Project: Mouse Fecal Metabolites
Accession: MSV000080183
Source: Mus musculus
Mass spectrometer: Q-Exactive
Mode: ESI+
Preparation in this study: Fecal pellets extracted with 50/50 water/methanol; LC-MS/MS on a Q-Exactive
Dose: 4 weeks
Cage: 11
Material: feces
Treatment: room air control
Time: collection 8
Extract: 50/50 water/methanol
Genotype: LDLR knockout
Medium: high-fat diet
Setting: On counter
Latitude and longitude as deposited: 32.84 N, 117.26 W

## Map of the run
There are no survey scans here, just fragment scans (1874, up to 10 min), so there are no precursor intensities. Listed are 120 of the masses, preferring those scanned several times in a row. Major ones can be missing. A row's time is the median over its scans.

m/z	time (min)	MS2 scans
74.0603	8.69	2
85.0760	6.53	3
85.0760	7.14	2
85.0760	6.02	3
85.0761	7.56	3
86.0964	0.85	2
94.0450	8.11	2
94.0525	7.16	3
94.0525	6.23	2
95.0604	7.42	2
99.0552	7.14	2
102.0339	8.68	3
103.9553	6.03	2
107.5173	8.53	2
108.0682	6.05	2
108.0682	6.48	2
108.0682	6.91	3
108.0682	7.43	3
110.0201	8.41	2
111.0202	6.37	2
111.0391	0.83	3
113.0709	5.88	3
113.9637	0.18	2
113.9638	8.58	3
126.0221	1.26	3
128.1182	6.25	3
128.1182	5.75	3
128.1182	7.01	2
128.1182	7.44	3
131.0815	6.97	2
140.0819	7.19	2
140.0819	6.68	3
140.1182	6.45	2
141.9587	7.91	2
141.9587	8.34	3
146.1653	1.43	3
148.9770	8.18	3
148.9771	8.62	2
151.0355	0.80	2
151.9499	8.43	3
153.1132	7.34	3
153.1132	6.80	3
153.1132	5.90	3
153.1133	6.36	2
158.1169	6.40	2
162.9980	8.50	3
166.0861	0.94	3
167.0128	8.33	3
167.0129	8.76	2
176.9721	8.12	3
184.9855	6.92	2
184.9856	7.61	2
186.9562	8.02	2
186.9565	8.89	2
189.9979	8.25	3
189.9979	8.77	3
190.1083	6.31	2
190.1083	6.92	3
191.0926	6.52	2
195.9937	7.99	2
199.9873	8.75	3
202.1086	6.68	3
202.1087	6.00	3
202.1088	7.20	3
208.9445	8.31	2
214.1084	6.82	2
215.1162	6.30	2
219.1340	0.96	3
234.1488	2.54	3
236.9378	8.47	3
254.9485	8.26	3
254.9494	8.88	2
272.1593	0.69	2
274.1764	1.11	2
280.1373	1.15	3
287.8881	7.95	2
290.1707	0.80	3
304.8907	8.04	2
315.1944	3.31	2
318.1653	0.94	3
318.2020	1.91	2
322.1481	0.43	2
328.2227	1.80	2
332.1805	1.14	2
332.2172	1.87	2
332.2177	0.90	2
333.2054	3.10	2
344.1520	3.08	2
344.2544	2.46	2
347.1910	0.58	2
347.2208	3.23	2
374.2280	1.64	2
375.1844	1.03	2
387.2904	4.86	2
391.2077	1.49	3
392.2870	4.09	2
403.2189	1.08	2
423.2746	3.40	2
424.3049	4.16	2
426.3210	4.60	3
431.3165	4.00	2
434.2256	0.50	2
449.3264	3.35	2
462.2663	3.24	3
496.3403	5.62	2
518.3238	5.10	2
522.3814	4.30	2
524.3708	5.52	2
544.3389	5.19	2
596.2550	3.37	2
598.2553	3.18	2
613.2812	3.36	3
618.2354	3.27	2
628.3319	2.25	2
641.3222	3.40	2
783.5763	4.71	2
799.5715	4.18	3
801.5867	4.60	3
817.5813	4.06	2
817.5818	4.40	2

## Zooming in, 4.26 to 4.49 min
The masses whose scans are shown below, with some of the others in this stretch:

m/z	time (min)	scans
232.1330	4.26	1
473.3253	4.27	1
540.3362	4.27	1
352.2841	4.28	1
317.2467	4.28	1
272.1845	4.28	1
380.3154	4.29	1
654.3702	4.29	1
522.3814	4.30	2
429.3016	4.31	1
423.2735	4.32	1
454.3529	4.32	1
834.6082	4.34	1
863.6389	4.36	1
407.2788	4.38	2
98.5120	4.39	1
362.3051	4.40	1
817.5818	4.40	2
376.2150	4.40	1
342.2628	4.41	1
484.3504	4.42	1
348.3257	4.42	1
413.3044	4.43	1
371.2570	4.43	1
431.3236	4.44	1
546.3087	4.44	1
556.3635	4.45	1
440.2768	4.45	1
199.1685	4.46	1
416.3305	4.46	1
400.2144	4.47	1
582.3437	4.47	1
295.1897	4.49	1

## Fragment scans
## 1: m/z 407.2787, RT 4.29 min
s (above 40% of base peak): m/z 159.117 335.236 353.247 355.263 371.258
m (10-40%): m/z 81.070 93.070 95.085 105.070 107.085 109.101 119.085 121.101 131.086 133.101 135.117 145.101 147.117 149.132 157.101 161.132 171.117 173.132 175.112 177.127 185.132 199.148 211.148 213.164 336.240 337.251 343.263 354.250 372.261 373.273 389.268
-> [M+H]+ of C24H38O5; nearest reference CC(CCC(=O)O)C1CCC2C3C(=O)C(O)C4CC(O)CCC4(C)C3CCC12C, or a close isomer.
Peak formulas, by exact mass:
  81.070 = C6H9+
  93.070 = C7H9+
  95.085 = C7H11+
  105.070 = C8H9+
  107.085 = C8H11+
  109.101 = C8H13+
  119.085 = C9H11+
  121.101 = C9H13+
  131.086 = C10H11+
  133.101 = C10H13+
  135.117 = C10H15+
  145.101 = C11H13+
  147.117 = C11H15+
  149.132 = C11H17+
  157.101 = C12H13+
  159.117 = C12H15+
  161.132 = C12H17+
  171.117 = C13H15+
  173.132 = C13H17+
  175.112 = C12H15O+
  177.127 = C12H17O+
  185.132 = C14H17+
  199.148 = C15H19+
  211.148 = C16H19+
  335.236 = C24H31O+
  343.263 = C23H35O2+ (loss of CH2O2 + H2O)
  353.247 = C24H33O2+ (loss of 3 H2O)
  371.258 = C24H35O3+ (loss of 2 H2O)
  389.268 = C24H37O4+ (loss of H2O)

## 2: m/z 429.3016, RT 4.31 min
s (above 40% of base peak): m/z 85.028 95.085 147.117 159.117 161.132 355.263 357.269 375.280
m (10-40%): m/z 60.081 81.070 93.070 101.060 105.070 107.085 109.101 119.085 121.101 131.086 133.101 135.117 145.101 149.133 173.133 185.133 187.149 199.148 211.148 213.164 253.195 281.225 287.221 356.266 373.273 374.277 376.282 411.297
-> Ion formula probably C27H41O4+. This scan alone may not settle the call. Estimated probability 0.88.
Peak formulas, by exact mass:
  81.070 = C6H9+
  85.028 = C4H5O2+
  93.070 = C7H9+
  95.085 = C7H11+
  101.060 = C5H9O2+
  105.070 = C8H9+
  107.085 = C8H11+
  109.101 = C8H13+
  119.085 = C9H11+
  121.101 = C9H13+
  131.086 = C10H11+
  133.101 = C10H13+
  135.117 = C10H15+
  145.101 = C11H13+
  147.117 = C11H15+
  149.133 = C11H17+
  159.117 = C12H15+
  161.132 = C12H17+
  173.133 = C13H17+
  185.133 = C14H17+
  187.149 = C14H19+
  199.148 = C15H19+
  211.148 = C16H19+
  213.164 = C16H21+
  253.195 = C19H25+ (loss of C8H16O4)
  281.225 = C21H29+ (loss of C6H12O4)
  287.221 = C16H31O4+ (loss of C11H10)
  355.263 = C24H35O2+ (loss of C3H6O2)
  373.273 = C24H37O3+ (loss of C3H4O)

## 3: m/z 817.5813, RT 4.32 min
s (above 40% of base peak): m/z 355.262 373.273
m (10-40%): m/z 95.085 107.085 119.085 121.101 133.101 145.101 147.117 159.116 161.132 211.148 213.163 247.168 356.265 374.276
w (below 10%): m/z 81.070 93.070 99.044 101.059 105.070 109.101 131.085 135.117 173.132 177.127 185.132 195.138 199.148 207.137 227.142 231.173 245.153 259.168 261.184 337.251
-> Composition C48H81O10+; not identified further. Estimated probability 1.00. Likely class: Steroids and steroid derivatives.
Peak formulas, by exact mass:
  81.070 = C6H9+
  93.070 = C7H9+
  95.085 = C7H11+
  99.044 = C5H7O2+
  101.059 = C5H9O2+
  105.070 = C8H9+
  107.085 = C8H11+
  109.101 = C8H13+
  119.085 = C9H11+
  121.101 = C9H13+
  131.085 = C10H11+
  133.101 = C10H13+
  135.117 = C10H15+
  145.101 = C11H13+
  147.117 = C11H15+
  159.116 = C12H15+
  161.132 = C12H17+
  173.132 = C13H17+
  177.127 = C12H17O+
  185.132 = C14H17+
  195.138 = C12H19O2+
  199.148 = C15H19+
  207.137 = C13H19O2+
  211.148 = C16H19+
  213.163 = C16H21+
  227.142 = C16H19O+
  231.173 = C16H23O+
  245.153 = C16H21O2+
  247.168 = C16H23O2+
  259.168 = C17H23O2+
  261.184 = C17H25O2+
  337.251 = C24H33O+
  355.262 = C24H35O2+
  373.273 = C24H37O3+

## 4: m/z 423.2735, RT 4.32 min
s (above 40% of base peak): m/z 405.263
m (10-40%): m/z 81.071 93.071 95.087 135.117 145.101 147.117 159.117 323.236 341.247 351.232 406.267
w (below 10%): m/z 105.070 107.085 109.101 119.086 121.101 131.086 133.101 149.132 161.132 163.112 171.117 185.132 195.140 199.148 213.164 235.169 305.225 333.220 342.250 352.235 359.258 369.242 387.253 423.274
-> Likely formula C24H38O6 ([M+H]+, ion C24H39O6+). Estimated probability 0.95.
Peak formulas, by exact mass:
  81.071 = C6H9+
  93.071 = C7H9+
  95.087 = C7H11+
  105.070 = C8H9+
  107.085 = C8H11+
  109.101 = C8H13+
  119.086 = C9H11+
  121.101 = C9H13+
  131.086 = C10H11+
  133.101 = C10H13+
  135.117 = C10H15+
  145.101 = C11H13+
  147.117 = C11H15+
  149.132 = C11H17+
  159.117 = C12H15+
  161.132 = C12H17+
  163.112 = C11H15O+
  171.117 = C13H15+
  185.132 = C14H17+
  199.148 = C15H19+
  213.164 = C16H21+
  235.169 = C15H23O2+ (loss of C9H16O4)
  305.225 = C23H29+
  323.236 = C23H31O+
  333.220 = C24H29O+
  341.247 = C23H33O2+
  351.232 = C24H31O2+
  359.258 = C23H35O3+ (loss of CH2O2 + H2O)
  369.242 = C24H33O3+ (loss of 3 H2O)
  387.253 = C24H35O4+ (loss of 2 H2O)
  405.263 = C24H37O5+ (loss of H2O)
  423.274 = precursor

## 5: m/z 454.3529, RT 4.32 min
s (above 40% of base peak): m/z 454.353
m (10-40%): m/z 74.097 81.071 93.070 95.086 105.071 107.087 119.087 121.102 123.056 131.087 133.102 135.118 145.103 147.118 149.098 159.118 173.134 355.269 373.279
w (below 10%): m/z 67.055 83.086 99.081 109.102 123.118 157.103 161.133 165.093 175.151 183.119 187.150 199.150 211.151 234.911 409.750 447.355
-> Ion formula probably C26H48NO5+. Estimated probability 0.70.
Peak formulas, by exact mass:
  67.055 = C5H7+
  81.071 = C6H9+
  83.086 = C6H11+
  93.070 = C7H9+
  95.086 = C7H11+
  99.081 = C6H11O+
  105.071 = C8H9+
  107.087 = C8H11+
  109.102 = C8H13+
  121.102 = C9H13+
  123.118 = C9H15+
  133.102 = C10H13+
  135.118 = C10H15+
  147.118 = C11H15+
  161.133 = C12H17+
  454.353 = precursor

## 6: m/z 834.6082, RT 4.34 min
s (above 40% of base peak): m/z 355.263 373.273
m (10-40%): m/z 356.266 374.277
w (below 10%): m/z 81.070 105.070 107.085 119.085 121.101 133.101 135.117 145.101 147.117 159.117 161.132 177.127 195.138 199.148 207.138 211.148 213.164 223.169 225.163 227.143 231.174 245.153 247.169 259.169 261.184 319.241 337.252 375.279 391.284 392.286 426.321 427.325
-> Composition C48H84NO10+; not identified further. Estimated probability 0.95.
Peak formulas, by exact mass:
  147.117 = C11H15+
  159.117 = C12H15+
  161.132 = C12H17+
  247.169 = C16H23O2+
  337.252 = C24H33O+
  355.263 = C24H35O2+
  373.273 = C24H37O3+
  391.284 = C24H39O4+
  426.321 = C24H44NO5+

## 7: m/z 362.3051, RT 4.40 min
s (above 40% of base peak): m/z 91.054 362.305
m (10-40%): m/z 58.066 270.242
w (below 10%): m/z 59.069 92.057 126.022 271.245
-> [M]+ of C23H40NO2; probably C[N+](C)(CCCCCCCCCCCCCC(=O)O)Cc1ccccc1 or a near isomer. Estimated probability 0.77. Likely class: Benzene and substituted derivatives.
Peak formulas, by exact mass:
  58.066 = C3H8N+
  91.054 = C7H7+
  270.242 = C16H32NO2+ (loss of C7H8)
  362.305 = precursor

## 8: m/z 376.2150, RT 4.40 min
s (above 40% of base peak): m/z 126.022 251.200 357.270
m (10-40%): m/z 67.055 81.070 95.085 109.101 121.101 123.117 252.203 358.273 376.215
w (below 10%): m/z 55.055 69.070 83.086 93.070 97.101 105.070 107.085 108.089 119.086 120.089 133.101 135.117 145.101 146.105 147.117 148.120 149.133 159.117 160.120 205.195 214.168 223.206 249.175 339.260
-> Small ions: 135.117 C10H15+, 123.117 C9H15+, 121.101 C9H13+, 109.101 C8H13+, 107.085 C8H11+, 95.085 C7H11+, 93.070 C7H9+, 83.086 C6H11+, 81.070 C6H9+, 69.070 C5H9+, 67.055 C5H7+.

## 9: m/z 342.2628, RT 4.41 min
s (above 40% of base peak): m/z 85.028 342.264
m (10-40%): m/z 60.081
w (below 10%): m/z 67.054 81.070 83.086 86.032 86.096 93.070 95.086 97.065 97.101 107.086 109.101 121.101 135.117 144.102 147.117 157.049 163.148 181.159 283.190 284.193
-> acylcarnitine; CAR 12:1; C19H35NO4; [M+H]+.
Peak formulas, by exact mass:
  60.081 = C3H10N+
  85.028 = C4H5O2+
  163.148 = C12H19+ (loss of C7H17NO4)
  181.159 = C12H21O+ (loss of C7H15NO3)
  283.190 = C16H27O4+ (loss of C3H9N)
  342.264 = precursor

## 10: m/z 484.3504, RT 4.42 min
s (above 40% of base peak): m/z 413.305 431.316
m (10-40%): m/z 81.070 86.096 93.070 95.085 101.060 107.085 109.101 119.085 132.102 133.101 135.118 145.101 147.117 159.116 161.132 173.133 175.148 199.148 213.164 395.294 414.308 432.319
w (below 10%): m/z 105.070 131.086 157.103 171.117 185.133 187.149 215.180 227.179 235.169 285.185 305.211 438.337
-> Small ions: 173.133 C13H17+, 171.117 C13H15+, 161.132 C12H17+, 159.116 C12H15+, 147.117 C11H15+, 145.101 C11H13+, 133.101 C10H13+, 131.086 C10H11+, 119.085 C9H11+, 109.101 C8H13+, 107.085 C8H11+, 105.070 C8H9+, 95.085 C7H11+, 93.070 C7H9+, 86.096 C5H12N+, 81.070 C6H9+.

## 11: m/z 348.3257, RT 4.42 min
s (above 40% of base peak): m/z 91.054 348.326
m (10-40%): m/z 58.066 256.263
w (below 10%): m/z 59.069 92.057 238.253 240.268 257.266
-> Likely formula C23H42NO ([M]+, ion C23H42NO+). Estimated probability 0.87. Likely class: Benzene and substituted derivatives.
Possible structures for C23H42NO [M]+ (probability):
  0.16 CCCCCCCCCCCCC(O)C[N+](C)(C)Cc1ccccc1 (in silico)
  0.84 not listed
Peak formulas, by exact mass:
  58.066 = C3H8N+
  91.054 = C7H7+
  256.263 = C16H34NO+ (loss of C7H8)
  348.326 = precursor

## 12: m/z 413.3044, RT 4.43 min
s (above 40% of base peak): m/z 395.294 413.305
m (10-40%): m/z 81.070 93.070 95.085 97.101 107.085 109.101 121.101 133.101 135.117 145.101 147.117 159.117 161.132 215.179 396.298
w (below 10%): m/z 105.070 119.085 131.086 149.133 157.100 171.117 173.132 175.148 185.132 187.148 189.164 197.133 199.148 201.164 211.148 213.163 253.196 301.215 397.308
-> Composition C27H41O3+; not identified further. Estimated probability 1.00. Likely class: Steroids and steroid derivatives.
Peak formulas, by exact mass:
  81.070 = C6H9+
  93.070 = C7H9+
  95.085 = C7H11+
  97.101 = C7H13+
  105.070 = C8H9+
  107.085 = C8H11+
  109.101 = C8H13+
  119.085 = C9H11+
  121.101 = C9H13+
  131.086 = C10H11+
  133.101 = C10H13+
  135.117 = C10H15+
  145.101 = C11H13+
  147.117 = C11H15+
  149.133 = C11H17+
  157.100 = C12H13+
  159.117 = C12H15+
  161.132 = C12H17+
  171.117 = C13H15+
  173.132 = C13H17+
  175.148 = C13H19+
  185.132 = C14H17+
  187.148 = C14H19+
  189.164 = C14H21+
  197.133 = C15H17+
  199.148 = C15H19+
  201.164 = C15H21+
  211.148 = C16H19+
  213.163 = C16H21+
  215.179 = C16H23+ (loss of C11H18O3)
  253.196 = C19H25+ (loss of C8H16O3)
  301.215 = C20H29O2+ (loss of C7H12O)
  395.294 = C27H39O2+ (loss of H2O)
  413.305 = precursor

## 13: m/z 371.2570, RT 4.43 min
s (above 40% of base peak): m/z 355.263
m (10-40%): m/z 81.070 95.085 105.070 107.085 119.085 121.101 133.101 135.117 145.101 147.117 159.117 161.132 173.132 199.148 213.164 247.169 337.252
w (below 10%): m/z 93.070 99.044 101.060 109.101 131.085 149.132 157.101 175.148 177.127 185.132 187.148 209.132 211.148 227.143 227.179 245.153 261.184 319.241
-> Composition C24H35O3+; not identified further. Estimated probability 1.00.
Peak formulas, by exact mass:
  81.070 = C6H9+
  93.070 = C7H9+
  95.085 = C7H11+
  99.044 = C5H7O2+
  101.060 = C5H9O2+
  105.070 = C8H9+
  107.085 = C8H11+
  109.101 = C8H13+
  119.085 = C9H11+
  121.101 = C9H13+
  131.085 = C10H11+
  133.101 = C10H13+
  135.117 = C10H15+
  145.101 = C11H13+
  147.117 = C11H15+
  149.132 = C11H17+
  157.101 = C12H13+
  159.117 = C12H15+
  161.132 = C12H17+
  173.132 = C13H17+ (loss of C11H18O3)
  175.148 = C13H19+ (loss of C11H16O3)
  177.127 = C12H17O+ (loss of C12H18O2)
  185.132 = C14H17+ (loss of C10H18O3)
  187.148 = C14H19+ (loss of C10H16O3)
  199.148 = C15H19+ (loss of C9H16O3)
  209.132 = C16H17+ (loss of C8H18O3)
  211.148 = C16H19+ (loss of C8H16O3)
  213.164 = C16H21+ (loss of C8H14O3)
  227.143 = C16H19O+ (loss of C8H16O2)
  227.179 = C17H23+ (loss of C7H12O3)
  245.153 = C16H21O2+ (loss of C8H14O)
  247.169 = C16H23O2+ (loss of C8H12O)
  261.184 = C17H25O2+ (loss of C7H10O)

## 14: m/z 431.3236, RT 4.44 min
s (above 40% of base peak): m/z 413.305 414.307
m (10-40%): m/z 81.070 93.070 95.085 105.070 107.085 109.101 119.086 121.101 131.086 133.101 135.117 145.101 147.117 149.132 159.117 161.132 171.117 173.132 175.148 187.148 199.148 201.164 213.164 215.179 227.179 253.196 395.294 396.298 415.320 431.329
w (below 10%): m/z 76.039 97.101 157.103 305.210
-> Small ions: 173.132 C13H17+, 171.117 C13H15+, 161.132 C12H17+, 159.117 C12H15+, 149.132 C11H17+, 147.117 C11H15+, 145.101 C11H13+, 135.117 C10H15+, 133.101 C10H13+, 131.086 C10H11+, 121.101 C9H13+, 119.086 C9H11+, 109.101 C8H13+, 107.085 C8H11+, 105.070 C8H9+, 97.101 C7H13+, 95.085 C7H11+, 93.070 C7H9+, 81.070 C6H9+, 76.039 C2H6NO2+.

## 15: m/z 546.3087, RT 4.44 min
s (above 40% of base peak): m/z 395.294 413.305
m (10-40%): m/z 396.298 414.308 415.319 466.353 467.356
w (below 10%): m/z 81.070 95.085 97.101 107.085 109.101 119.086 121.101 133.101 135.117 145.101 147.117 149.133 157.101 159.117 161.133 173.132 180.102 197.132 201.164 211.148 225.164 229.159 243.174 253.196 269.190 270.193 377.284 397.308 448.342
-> Ion formula probably C27H48NO8S+. This scan alone may not settle the call. Estimated probability 0.74.
Peak formulas, by exact mass:
  109.101 = C8H13+
  145.101 = C11H13+
  159.117 = C12H15+
  269.190 = C19H25O+
  413.305 = C24H45O3S+ (loss of C3H3NO5)
  466.353 = C27H48NO5+ (loss of SO3)

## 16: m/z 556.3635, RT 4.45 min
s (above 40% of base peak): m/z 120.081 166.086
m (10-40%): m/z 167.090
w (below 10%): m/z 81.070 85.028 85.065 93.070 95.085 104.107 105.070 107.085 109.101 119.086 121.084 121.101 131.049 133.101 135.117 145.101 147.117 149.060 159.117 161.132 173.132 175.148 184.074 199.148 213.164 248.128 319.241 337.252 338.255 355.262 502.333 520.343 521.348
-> Phe-CA, CC(CCC(=O)NC(Cc1ccccc1)C(=O)O)C1CCC2C3C(O)CC4CC(O)CCC4(C)C3CC(O)C12C or a close isomer (C33H49NO6, [M+H]+). Estimated probability 0.96. Likely class: Steroids and steroid derivatives.
Peak formulas, by exact mass:
  120.081 = C8H10N+
  166.086 = C9H12NO2+
  337.252 = C24H33O+
  520.343 = C33H46NO4+ (loss of 2 H2O)

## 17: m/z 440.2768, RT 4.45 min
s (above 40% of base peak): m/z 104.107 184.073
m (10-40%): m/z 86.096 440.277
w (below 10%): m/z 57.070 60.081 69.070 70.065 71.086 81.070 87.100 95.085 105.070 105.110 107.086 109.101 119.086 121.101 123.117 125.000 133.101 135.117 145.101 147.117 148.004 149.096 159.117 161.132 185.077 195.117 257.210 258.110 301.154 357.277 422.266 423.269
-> Level 3: LPC 12:0 | C20H42NO7P | [M+H]+.
Peak formulas, by exact mass:
  60.081 = C3H10N+
  86.096 = C5H12N+
  104.107 = C5H14NO+
  125.000 = C2H6O4P+
  184.073 = C5H15NO4P+
  422.266 = C20H41NO6P+ (loss of H2O)
  440.277 = precursor

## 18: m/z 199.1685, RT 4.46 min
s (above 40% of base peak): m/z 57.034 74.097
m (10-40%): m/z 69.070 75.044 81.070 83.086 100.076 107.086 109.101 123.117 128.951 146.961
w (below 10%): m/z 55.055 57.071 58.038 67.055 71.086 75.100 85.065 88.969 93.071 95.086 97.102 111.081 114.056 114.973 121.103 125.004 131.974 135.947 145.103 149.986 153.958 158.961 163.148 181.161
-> Likely formula C12H22O2 ([M+H]+, ion C12H23O2+). Estimated probability 0.88.
Peak formulas, by exact mass:
  55.055 = C4H7+ (loss of C8H16O2)
  57.034 = C3H5O+ (loss of C9H18O)
  57.071 = C4H9+ (loss of C8H14O2)
  67.055 = C5H7+ (loss of C7H16O2)
  69.070 = C5H9+ (loss of C7H14O2)
  75.044 = C3H7O2+ (loss of C9H16)
  81.070 = C6H9+ (loss of C6H14O2)
  83.086 = C6H11+ (loss of C6H12O2)
  85.065 = C5H9O+ (loss of C7H14O)
  93.071 = C7H9+
  95.086 = C7H11+ (loss of C5H12O2)
  97.102 = C7H13+ (loss of C5H10O2)
  107.086 = C8H11+
  109.101 = C8H13+ (loss of C4H10O2)
  123.117 = C9H15+ (loss of C3H8O2)
  163.148 = C12H19+ (loss of 2 H2O)

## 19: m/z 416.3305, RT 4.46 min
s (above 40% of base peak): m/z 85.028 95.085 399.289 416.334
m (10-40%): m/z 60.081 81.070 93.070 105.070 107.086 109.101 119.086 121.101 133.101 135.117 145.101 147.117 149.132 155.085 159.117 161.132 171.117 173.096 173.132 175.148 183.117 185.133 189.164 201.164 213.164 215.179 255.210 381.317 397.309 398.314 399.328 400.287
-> Small ions: 173.132 C13H17+, 171.117 C13H15+, 161.132 C12H17+, 159.117 C12H15+, 155.085 C12H11+, 149.132 C11H17+, 147.117 C11H15+, 145.101 C11H13+, 135.117 C10H15+, 133.101 C10H13+, 121.101 C9H13+, 119.086 C9H11+, 109.101 C8H13+, 107.086 C8H11+, 105.070 C8H9+, 95.085 C7H11+, 93.070 C7H9+, 85.028 C4H5O2+, 81.070 C6H9+, 60.081 C3H10N+. Commonly read as 85.028 (the acylcarnitine marker), though other structures fit.

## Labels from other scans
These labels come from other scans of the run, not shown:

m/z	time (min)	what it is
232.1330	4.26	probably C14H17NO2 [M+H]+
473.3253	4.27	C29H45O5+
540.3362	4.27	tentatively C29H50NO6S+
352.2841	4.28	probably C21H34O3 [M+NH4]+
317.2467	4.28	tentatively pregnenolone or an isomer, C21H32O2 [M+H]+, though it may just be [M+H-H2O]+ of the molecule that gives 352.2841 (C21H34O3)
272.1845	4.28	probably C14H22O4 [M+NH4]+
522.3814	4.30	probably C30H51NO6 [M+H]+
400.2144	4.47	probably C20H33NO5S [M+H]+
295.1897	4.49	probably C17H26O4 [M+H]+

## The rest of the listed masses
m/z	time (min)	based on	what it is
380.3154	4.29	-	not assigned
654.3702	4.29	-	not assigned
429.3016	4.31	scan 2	tentatively C27H41O4+
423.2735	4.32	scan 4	probably C24H38O6 [M+H]+
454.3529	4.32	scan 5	tentatively C26H48NO5+
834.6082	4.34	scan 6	C48H84NO10+
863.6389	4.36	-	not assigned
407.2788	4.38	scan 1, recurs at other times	tentatively CC(CCC(=O)O)C1CCC2C3C(=O)C(O)C4CC(O)CCC4(C)C3CCC12C or an isomer, C24H38O5 [M+H]+ (perhaps background, or a peak's tail)
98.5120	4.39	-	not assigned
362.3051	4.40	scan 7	likely C[N+](C)(CCCCCCCCCCCCCC(=O)O)Cc1ccccc1 or an isomer, C23H40NO2 [M]+
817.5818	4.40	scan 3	C48H81O10+
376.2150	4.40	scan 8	not assigned
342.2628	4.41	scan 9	CAR 12:1, C19H35NO4 [M+H]+
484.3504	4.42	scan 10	not assigned
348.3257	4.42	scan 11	probably C23H42NO [M]+
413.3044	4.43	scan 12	C27H41O3+
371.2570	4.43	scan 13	C24H35O3+
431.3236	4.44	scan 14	not assigned
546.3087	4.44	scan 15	tentatively C27H48NO8S+
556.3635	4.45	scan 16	Phe-CA or an isomer, C33H49NO6 [M+H]+
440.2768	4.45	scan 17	LPC 12:0, C20H42NO7P [M+H]+
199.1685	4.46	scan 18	probably C12H22O2 [M+H]+
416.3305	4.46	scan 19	not assigned
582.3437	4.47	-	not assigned